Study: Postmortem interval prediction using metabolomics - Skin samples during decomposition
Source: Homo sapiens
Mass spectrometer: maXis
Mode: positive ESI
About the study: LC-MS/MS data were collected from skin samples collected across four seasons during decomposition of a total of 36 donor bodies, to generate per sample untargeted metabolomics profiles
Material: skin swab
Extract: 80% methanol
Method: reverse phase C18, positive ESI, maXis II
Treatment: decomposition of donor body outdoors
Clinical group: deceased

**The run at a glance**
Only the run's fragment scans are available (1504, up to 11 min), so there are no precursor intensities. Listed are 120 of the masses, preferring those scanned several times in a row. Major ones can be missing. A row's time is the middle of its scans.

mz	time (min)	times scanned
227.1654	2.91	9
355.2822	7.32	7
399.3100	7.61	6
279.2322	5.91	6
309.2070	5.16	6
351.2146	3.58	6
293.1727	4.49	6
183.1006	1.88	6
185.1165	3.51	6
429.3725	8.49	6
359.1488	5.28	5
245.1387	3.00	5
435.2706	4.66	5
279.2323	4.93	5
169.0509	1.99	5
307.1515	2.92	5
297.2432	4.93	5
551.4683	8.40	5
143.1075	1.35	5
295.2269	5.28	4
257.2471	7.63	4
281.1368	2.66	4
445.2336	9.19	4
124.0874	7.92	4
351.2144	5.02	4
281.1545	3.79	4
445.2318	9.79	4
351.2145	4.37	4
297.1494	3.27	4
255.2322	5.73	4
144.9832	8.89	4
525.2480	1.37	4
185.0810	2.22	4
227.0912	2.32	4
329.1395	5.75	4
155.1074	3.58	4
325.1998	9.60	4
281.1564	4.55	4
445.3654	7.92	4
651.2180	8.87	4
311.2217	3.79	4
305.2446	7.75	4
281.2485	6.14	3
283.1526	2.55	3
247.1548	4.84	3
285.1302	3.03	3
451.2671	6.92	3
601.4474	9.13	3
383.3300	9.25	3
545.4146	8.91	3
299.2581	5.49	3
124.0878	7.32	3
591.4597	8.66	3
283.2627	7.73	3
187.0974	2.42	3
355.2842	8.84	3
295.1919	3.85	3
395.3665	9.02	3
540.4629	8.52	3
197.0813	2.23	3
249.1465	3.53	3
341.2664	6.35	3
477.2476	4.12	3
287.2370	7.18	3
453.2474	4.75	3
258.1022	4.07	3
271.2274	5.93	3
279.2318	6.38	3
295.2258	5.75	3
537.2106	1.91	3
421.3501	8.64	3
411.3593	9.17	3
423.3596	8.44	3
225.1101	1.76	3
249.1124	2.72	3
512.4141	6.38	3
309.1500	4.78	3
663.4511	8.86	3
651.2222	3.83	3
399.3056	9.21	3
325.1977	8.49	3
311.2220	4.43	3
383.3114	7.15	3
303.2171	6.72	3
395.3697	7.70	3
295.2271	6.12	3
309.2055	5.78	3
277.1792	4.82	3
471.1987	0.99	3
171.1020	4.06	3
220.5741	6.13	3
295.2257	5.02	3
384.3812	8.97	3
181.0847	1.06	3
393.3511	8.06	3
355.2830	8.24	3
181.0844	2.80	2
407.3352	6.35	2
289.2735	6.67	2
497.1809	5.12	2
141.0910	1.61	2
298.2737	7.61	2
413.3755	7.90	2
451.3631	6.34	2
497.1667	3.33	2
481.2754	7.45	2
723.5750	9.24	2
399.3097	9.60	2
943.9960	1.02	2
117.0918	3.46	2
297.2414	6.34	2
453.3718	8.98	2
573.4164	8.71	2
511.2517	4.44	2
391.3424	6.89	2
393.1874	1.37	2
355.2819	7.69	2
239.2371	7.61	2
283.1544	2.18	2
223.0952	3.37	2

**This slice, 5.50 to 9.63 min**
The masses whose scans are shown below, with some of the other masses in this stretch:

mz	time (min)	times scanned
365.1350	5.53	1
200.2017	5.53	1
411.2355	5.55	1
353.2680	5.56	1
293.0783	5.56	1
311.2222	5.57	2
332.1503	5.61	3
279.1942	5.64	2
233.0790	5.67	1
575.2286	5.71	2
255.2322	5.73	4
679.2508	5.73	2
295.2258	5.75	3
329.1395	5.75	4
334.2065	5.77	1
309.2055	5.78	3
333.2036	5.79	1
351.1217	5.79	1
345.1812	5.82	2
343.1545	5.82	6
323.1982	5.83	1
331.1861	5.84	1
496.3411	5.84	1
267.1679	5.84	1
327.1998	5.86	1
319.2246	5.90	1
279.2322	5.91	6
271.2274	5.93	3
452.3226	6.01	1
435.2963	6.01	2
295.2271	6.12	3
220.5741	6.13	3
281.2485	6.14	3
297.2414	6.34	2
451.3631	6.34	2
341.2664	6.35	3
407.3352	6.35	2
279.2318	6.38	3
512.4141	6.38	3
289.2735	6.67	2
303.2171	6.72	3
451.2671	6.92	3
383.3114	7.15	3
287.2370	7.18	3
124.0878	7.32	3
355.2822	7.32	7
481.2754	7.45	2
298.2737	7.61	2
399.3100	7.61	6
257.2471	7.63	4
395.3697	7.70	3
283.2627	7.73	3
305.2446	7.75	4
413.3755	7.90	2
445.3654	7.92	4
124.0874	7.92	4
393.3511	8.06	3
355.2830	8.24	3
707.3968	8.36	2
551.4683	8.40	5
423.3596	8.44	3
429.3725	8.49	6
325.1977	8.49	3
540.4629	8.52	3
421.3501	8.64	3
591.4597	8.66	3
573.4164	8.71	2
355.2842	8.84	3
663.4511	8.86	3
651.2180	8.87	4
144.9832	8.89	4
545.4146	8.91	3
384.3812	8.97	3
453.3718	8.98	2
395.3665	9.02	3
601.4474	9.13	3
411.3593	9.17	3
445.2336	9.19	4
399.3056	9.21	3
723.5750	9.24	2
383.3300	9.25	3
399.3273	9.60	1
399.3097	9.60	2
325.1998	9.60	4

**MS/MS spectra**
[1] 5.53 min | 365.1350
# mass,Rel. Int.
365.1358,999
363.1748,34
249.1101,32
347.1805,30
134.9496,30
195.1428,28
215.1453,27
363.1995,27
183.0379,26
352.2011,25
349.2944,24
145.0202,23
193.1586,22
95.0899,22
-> Ion formula C20H22NaO5+; adduct and structure open. This ion alone may not settle the call.

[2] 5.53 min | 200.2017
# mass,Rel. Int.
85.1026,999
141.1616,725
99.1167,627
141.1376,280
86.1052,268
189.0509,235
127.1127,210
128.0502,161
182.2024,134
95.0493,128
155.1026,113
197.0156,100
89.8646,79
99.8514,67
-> Ion formula C12H26NO+; adduct and structure open. This scan alone may not settle the call.

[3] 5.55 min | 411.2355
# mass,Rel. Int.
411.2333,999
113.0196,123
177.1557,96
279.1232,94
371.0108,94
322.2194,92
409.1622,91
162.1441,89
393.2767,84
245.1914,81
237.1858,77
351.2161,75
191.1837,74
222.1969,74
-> Ion formula C20H36NaO7+; adduct and structure open. This ion alone may not settle the call.

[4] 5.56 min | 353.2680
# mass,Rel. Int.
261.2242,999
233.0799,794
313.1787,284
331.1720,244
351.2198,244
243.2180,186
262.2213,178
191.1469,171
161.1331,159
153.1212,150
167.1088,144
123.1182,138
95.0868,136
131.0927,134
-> By mass alone: 161.1331 C12H17+, 123.1182 C9H15+, 95.0868 C7H11+.

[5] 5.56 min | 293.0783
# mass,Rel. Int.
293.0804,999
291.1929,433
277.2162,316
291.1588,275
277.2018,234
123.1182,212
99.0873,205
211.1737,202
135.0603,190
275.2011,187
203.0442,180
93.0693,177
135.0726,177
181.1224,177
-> By mass alone: 123.1182 C9H15+.

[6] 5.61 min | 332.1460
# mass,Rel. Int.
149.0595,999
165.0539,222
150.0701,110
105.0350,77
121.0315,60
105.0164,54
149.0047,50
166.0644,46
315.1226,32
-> Ion formula C18H22NO5+; adduct and structure open. This scan alone may not settle the call.
Assigned peaks:
  166.0644 = C12H8N+
  165.0539 = C9H9O3+
  149.0595 = C9H9O2+
  105.0350 = C7H5O+

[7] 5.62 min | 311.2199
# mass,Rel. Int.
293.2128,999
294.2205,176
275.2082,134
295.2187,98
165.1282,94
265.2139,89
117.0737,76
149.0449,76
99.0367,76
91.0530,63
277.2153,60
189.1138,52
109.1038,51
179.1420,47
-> C18H31O4+; most likely C18H30O4 as [M+H]+. No structure assigned.
Assigned peaks:
  293.2128 = C18H29O3+
  265.2139 = C17H29O2+
  189.1138 = C9H17O4+
  179.1420 = C12H19O+
  165.1282 = C11H17O+
  91.0530 = C7H7+

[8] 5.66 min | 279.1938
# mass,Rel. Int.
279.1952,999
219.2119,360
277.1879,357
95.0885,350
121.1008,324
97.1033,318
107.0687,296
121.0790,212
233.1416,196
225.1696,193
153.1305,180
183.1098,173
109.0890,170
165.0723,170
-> Tentative composition C15H28NaO3+. This ion alone may not settle the call. Much of the strong signal is not assigned to this ion.

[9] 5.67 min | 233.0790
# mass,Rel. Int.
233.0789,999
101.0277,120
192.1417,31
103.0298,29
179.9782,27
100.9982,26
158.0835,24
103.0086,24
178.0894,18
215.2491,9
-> [M+Na]+ of C12H10N4, probably C(=NN=Cc1ccccn1)c1ccccn1.
Structure candidates for C12H10N4 [M+Na]+, most likely first:
  C(=NN=Cc1ccccn1)c1ccccn1, p=0.70
  other, p=0.30

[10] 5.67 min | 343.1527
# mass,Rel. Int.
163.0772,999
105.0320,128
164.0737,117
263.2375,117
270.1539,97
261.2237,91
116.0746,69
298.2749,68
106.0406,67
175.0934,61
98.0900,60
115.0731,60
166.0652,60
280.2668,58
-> [M+H]+ of C20H22O5; best candidate, uncertain: Di(propylene glycol) dibenzoate, CC(COCC(C)OC(=O)c1ccccc1)OC(=O)c1ccccc1.
Assigned peaks:
  163.0772 = C10H11O2+
  105.0320 = C7H5O+
Structure candidates for C20H22O5 [M+H]+, most likely first:
  Di(propylene glycol) dibenzoate, CC(COCC(C)OC(=O)c1ccccc1)OC(=O)c1ccccc1, p=0.60
  other, p=0.40

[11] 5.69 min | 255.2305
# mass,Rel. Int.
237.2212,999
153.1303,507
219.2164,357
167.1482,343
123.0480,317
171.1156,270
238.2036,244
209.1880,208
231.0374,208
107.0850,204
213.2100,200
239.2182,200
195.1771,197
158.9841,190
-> Ion formula C16H31O2+; adduct and structure open. Much of the strong signal is not assigned to this ion.

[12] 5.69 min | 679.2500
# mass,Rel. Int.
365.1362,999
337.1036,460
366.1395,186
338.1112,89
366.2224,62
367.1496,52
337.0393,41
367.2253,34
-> [2M+Na]+ of C19H20O5; best candidate, uncertain: 2-(2-benzoyloxyethoxy)ethyl 4-methylbenzoate, Cc1ccc(C(=O)OCCOCCOC(=O)c2ccccc2)cc1. Class: Benzene and substituted derivatives. This ion alone may not settle the call.

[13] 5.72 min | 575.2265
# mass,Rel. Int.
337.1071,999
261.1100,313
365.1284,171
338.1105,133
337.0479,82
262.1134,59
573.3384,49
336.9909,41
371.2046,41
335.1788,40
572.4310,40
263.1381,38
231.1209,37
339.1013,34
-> C31H36NaO9+; most likely C31H36O9 as [M+Na]+. No structure assigned. This scan alone may not settle the call.

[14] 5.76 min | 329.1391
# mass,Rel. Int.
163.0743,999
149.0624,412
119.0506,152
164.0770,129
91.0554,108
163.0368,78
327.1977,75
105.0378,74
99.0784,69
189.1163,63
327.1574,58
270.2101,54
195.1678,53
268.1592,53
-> C19H21O5+; most likely C19H20O5 as [M+H]+. No structure assigned. This scan alone may not settle the call.
Assigned peaks:
  163.0743 = C10H11O2+
  119.0506 = C8H7O+
  91.0554 = C7H7+

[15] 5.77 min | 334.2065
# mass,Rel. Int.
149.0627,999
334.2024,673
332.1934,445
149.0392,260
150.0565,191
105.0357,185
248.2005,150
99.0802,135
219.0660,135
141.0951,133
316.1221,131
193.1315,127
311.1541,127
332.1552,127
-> Unassigned.

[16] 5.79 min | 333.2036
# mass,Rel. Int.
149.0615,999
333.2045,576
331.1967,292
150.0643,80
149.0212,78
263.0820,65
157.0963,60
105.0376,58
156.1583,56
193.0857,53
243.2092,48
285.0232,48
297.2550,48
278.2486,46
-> Tentative composition C20H29O4+. This scan alone may not settle the call.
Assigned peaks:
  333.2045 = precursor
  243.2092 = C18H27+
  193.0857 = C11H13O3+
  149.0615 = C9H9O2+

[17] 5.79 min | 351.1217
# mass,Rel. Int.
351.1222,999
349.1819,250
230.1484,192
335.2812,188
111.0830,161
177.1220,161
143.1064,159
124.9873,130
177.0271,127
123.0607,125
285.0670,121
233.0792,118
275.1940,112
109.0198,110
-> Elutes with scan 14, and together they fit one molecule, C19H20O5, as [M+H]+ there and [M+Na]+ here. That would make the ion C19H20NaO5+.

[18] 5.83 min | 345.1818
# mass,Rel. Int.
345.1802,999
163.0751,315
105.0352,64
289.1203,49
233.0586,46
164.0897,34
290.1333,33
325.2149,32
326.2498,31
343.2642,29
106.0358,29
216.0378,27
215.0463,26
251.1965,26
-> C19H25N2O4+; most likely C19H24N2O4 as [M+H]+. No structure assigned. This scan alone may not settle the call.
Assigned peaks:
  345.1802 = precursor
  289.1203 = C15H17N2O4+
  215.0463 = C11H7N2O3+
  163.0751 = C10H11O2+
  105.0352 = C7H5O+

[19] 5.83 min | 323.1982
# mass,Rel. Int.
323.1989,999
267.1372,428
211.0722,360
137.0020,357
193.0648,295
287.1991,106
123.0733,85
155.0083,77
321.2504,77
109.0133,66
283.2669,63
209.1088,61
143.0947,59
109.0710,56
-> Tentative composition C15H32O5P+. This scan alone may not settle the call.

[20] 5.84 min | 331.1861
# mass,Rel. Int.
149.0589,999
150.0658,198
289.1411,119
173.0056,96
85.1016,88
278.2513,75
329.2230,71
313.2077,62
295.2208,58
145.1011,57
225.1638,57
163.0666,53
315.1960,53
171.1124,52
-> [M+Na]+ of C18H28O4; best candidate, uncertain: 2-(2-heptoxyethoxy)ethyl benzoate, CCCCCCCOCCOCCOC(=O)c1ccccc1. This scan alone may not settle the call.
Assigned peaks:
  289.1411 = C15H22NaO4+
  145.1011 = C11H13+
  85.1016 = C6H13+
Structure candidates for C18H28O4 [M+Na]+, most likely first:
  2-(2-heptoxyethoxy)ethyl benzoate, CCCCCCCOCCOCCOC(=O)c1ccccc1, p=0.53
  other, p=0.47

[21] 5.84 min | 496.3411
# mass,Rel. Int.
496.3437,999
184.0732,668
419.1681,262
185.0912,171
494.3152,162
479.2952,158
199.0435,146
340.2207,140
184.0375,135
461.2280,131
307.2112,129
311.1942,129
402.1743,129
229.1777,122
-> Ion formula C24H51NO7P+; adduct and structure open. This scan alone may not settle the call.

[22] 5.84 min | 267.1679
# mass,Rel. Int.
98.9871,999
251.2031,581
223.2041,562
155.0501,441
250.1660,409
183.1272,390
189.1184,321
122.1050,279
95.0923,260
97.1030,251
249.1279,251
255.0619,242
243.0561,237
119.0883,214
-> By mass alone: 97.1030 C7H13+.

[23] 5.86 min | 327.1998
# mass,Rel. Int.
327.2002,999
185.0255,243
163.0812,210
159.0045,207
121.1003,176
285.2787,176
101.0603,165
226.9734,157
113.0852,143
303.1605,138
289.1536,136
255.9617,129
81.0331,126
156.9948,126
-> Tentative composition C14H31O8+. The call may need more than this one scan.

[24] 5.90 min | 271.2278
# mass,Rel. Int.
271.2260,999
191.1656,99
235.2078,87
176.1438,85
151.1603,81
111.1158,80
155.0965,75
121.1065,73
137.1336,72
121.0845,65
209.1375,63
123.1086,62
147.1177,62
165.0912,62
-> Tentative composition C16H31O3+. This scan alone may not settle the call.

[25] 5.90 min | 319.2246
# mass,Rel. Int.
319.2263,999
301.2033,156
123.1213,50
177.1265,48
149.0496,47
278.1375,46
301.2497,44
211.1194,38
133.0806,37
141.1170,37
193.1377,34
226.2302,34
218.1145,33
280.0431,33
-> Ion formula C20H31O3+; adduct and structure open. This scan alone may not settle the call.

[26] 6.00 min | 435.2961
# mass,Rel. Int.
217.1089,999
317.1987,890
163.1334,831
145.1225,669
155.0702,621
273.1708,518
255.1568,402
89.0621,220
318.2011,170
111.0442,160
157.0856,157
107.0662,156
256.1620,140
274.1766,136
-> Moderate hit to Bis[2-(2-butoxyethoxy)ethyl] hexandioate, CCCCOCCOCCOC(=O)CCCCC(=O)OCCOCCOCCCC; C22H42O8 as [M+H]+. The formula is firmer than the structure.
Assigned peaks:
  317.1987 = C16H29O6+
  273.1708 = C14H25O5+
  217.1089 = C10H17O5+
  163.1334 = C8H19O3+
  157.0856 = C8H13O3+
  155.0702 = C8H11O3+
  145.1225 = C8H17O2+
  111.0442 = C6H7O2+

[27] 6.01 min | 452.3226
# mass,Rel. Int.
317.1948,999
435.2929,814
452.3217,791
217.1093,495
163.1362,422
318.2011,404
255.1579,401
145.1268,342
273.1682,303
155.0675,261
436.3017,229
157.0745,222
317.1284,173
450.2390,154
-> Comes out with scan 26, and together they fit one molecule, C22H42O8, as [M+H]+ there and [M+NH4]+ here. That would make the ion C22H46NO8+.
Assigned peaks:
  452.3217 = precursor
  435.2929 = C22H43O8+

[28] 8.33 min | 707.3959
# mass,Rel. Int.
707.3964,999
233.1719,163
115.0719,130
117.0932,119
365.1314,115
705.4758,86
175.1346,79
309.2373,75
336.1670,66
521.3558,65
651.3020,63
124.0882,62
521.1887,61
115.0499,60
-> Level 4: C39H47FN10O2 | [M+H]+.
Assigned peaks:
  707.3964 = precursor
  521.1887 = C28H22FN8O2+
  175.1346 = C7H16FN4+
  115.0499 = C4H7N2O2+

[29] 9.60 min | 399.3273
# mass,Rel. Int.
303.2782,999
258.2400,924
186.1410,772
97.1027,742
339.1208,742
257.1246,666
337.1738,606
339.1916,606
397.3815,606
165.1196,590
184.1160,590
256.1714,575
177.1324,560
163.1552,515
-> By mass alone: 163.1552 C6H19N4O+, 97.1027 C7H13+.

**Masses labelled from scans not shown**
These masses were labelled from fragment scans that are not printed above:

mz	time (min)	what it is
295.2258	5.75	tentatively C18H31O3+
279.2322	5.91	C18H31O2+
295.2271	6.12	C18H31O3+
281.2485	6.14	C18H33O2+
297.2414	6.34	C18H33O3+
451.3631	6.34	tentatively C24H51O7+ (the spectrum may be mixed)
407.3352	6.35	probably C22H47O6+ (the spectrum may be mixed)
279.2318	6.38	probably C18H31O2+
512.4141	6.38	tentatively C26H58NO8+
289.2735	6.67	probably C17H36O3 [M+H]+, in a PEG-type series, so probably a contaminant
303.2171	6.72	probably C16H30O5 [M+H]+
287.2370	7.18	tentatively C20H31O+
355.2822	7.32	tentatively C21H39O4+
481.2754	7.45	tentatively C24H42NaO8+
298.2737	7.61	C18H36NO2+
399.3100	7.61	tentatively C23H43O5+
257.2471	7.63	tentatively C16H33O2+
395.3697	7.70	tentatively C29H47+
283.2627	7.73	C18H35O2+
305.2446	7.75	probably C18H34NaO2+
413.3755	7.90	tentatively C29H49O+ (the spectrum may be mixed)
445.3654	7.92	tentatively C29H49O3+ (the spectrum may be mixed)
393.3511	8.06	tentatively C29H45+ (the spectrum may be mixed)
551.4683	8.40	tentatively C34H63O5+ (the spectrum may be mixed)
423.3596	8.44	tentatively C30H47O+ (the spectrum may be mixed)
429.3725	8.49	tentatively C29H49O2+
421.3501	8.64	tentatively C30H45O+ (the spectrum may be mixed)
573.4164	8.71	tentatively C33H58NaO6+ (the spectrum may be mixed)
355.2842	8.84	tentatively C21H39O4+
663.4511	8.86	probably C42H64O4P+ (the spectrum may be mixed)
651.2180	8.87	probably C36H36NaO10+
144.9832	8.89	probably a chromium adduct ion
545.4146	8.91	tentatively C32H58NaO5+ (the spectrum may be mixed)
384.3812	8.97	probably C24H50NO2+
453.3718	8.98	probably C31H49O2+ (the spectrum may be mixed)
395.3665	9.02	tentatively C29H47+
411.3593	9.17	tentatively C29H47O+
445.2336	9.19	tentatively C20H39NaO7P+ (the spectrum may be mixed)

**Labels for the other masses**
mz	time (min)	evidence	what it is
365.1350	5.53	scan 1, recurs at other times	probably C20H22NaO5+ (perhaps background, or a peak's tail)
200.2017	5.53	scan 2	probably C12H26NO+
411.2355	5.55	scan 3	probably C20H36NaO7+
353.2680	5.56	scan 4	not assigned
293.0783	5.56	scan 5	not assigned
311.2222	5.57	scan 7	probably C18H30O4 [M+H]+
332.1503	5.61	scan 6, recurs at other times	probably C18H22NO5+ (perhaps background, or a peak's tail)
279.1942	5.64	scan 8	tentatively C15H28NaO3+ (the spectrum may be mixed)
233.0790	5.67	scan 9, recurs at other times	likely C(=NN=Cc1ccccn1)c1ccccn1, C12H10N4 [M+Na]+ (perhaps background, or a peak's tail)
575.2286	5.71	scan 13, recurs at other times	probably C31H36O9 [M+Na]+ (perhaps background, or a peak's tail)
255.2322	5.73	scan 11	probably C16H31O2+ (the spectrum may be mixed)
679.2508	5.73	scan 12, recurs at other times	tentatively 2-(2-benzoyloxyethoxy)ethyl 4-methylbenzoate, C19H20O5 [2M+Na]+, usually a lab contaminant (perhaps background, or a peak's tail)
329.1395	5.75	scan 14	probably C19H20O5 [M+H]+
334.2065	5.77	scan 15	not assigned
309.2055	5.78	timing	probably [M+H]+ of the molecule that gives 331.1861 (tentatively 2-(2-heptoxyethoxy)ethyl benzoate), usually a lab contaminant
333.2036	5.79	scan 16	tentatively C20H29O4+
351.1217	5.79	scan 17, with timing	probably [M+Na]+ of the molecule that gives 329.1395 (C19H20O5)
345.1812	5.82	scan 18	probably C19H24N2O4 [M+H]+
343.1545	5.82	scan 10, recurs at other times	tentatively Di(propylene glycol) dibenzoate, C20H22O5 [M+H]+, usually a lab contaminant (perhaps background, or a peak's tail)
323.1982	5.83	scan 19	tentatively C15H32O5P+
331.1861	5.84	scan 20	tentatively 2-(2-heptoxyethoxy)ethyl benzoate, C18H28O4 [M+Na]+, usually a lab contaminant
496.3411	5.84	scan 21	probably C24H51NO7P+
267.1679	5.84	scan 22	not assigned
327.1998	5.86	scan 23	tentatively C14H31O8+
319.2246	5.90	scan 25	probably C20H31O3+
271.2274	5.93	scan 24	tentatively C16H31O3+
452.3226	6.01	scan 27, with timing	probably [M+NH4]+ of the molecule that gives 435.2963 (tentatively Bis[2-(2-butoxyethoxy)ethyl] hexandioate or an isomer), usually a lab contaminant
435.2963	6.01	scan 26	tentatively Bis[2-(2-butoxyethoxy)ethyl] hexandioate or an isomer, C22H42O8 [M+H]+, usually a lab contaminant
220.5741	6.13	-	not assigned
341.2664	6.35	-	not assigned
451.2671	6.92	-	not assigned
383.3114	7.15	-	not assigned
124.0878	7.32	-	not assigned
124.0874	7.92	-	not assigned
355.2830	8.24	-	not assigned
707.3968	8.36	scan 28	probably C39H47FN10O2 [M+H]+
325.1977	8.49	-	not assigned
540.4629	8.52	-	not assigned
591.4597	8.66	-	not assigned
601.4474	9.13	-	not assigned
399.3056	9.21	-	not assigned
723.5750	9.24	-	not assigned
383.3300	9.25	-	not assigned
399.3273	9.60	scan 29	not assigned
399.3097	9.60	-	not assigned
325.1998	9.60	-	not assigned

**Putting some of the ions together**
- At 5.75 min, 2 masses probably come from one molecule, C19H20O5: 329.1395 [M+H]+ and 351.1217 [M+Na]+.
- At 5.84 min, 2 masses probably come from one molecule, tentatively 2-(2-heptoxyethoxy)ethyl benzoate (C18H28O4), usually a lab contaminant: 331.1861 [M+Na]+ and 309.2055 [M+H]+.
- At 6.01 min, 2 masses probably come from one molecule, tentatively Bis[2-(2-butoxyethoxy)ethyl] hexandioate or an isomer (C22H42O8), usually a lab contaminant: 435.2963 [M+H]+ and 452.3226 [M+NH4]+.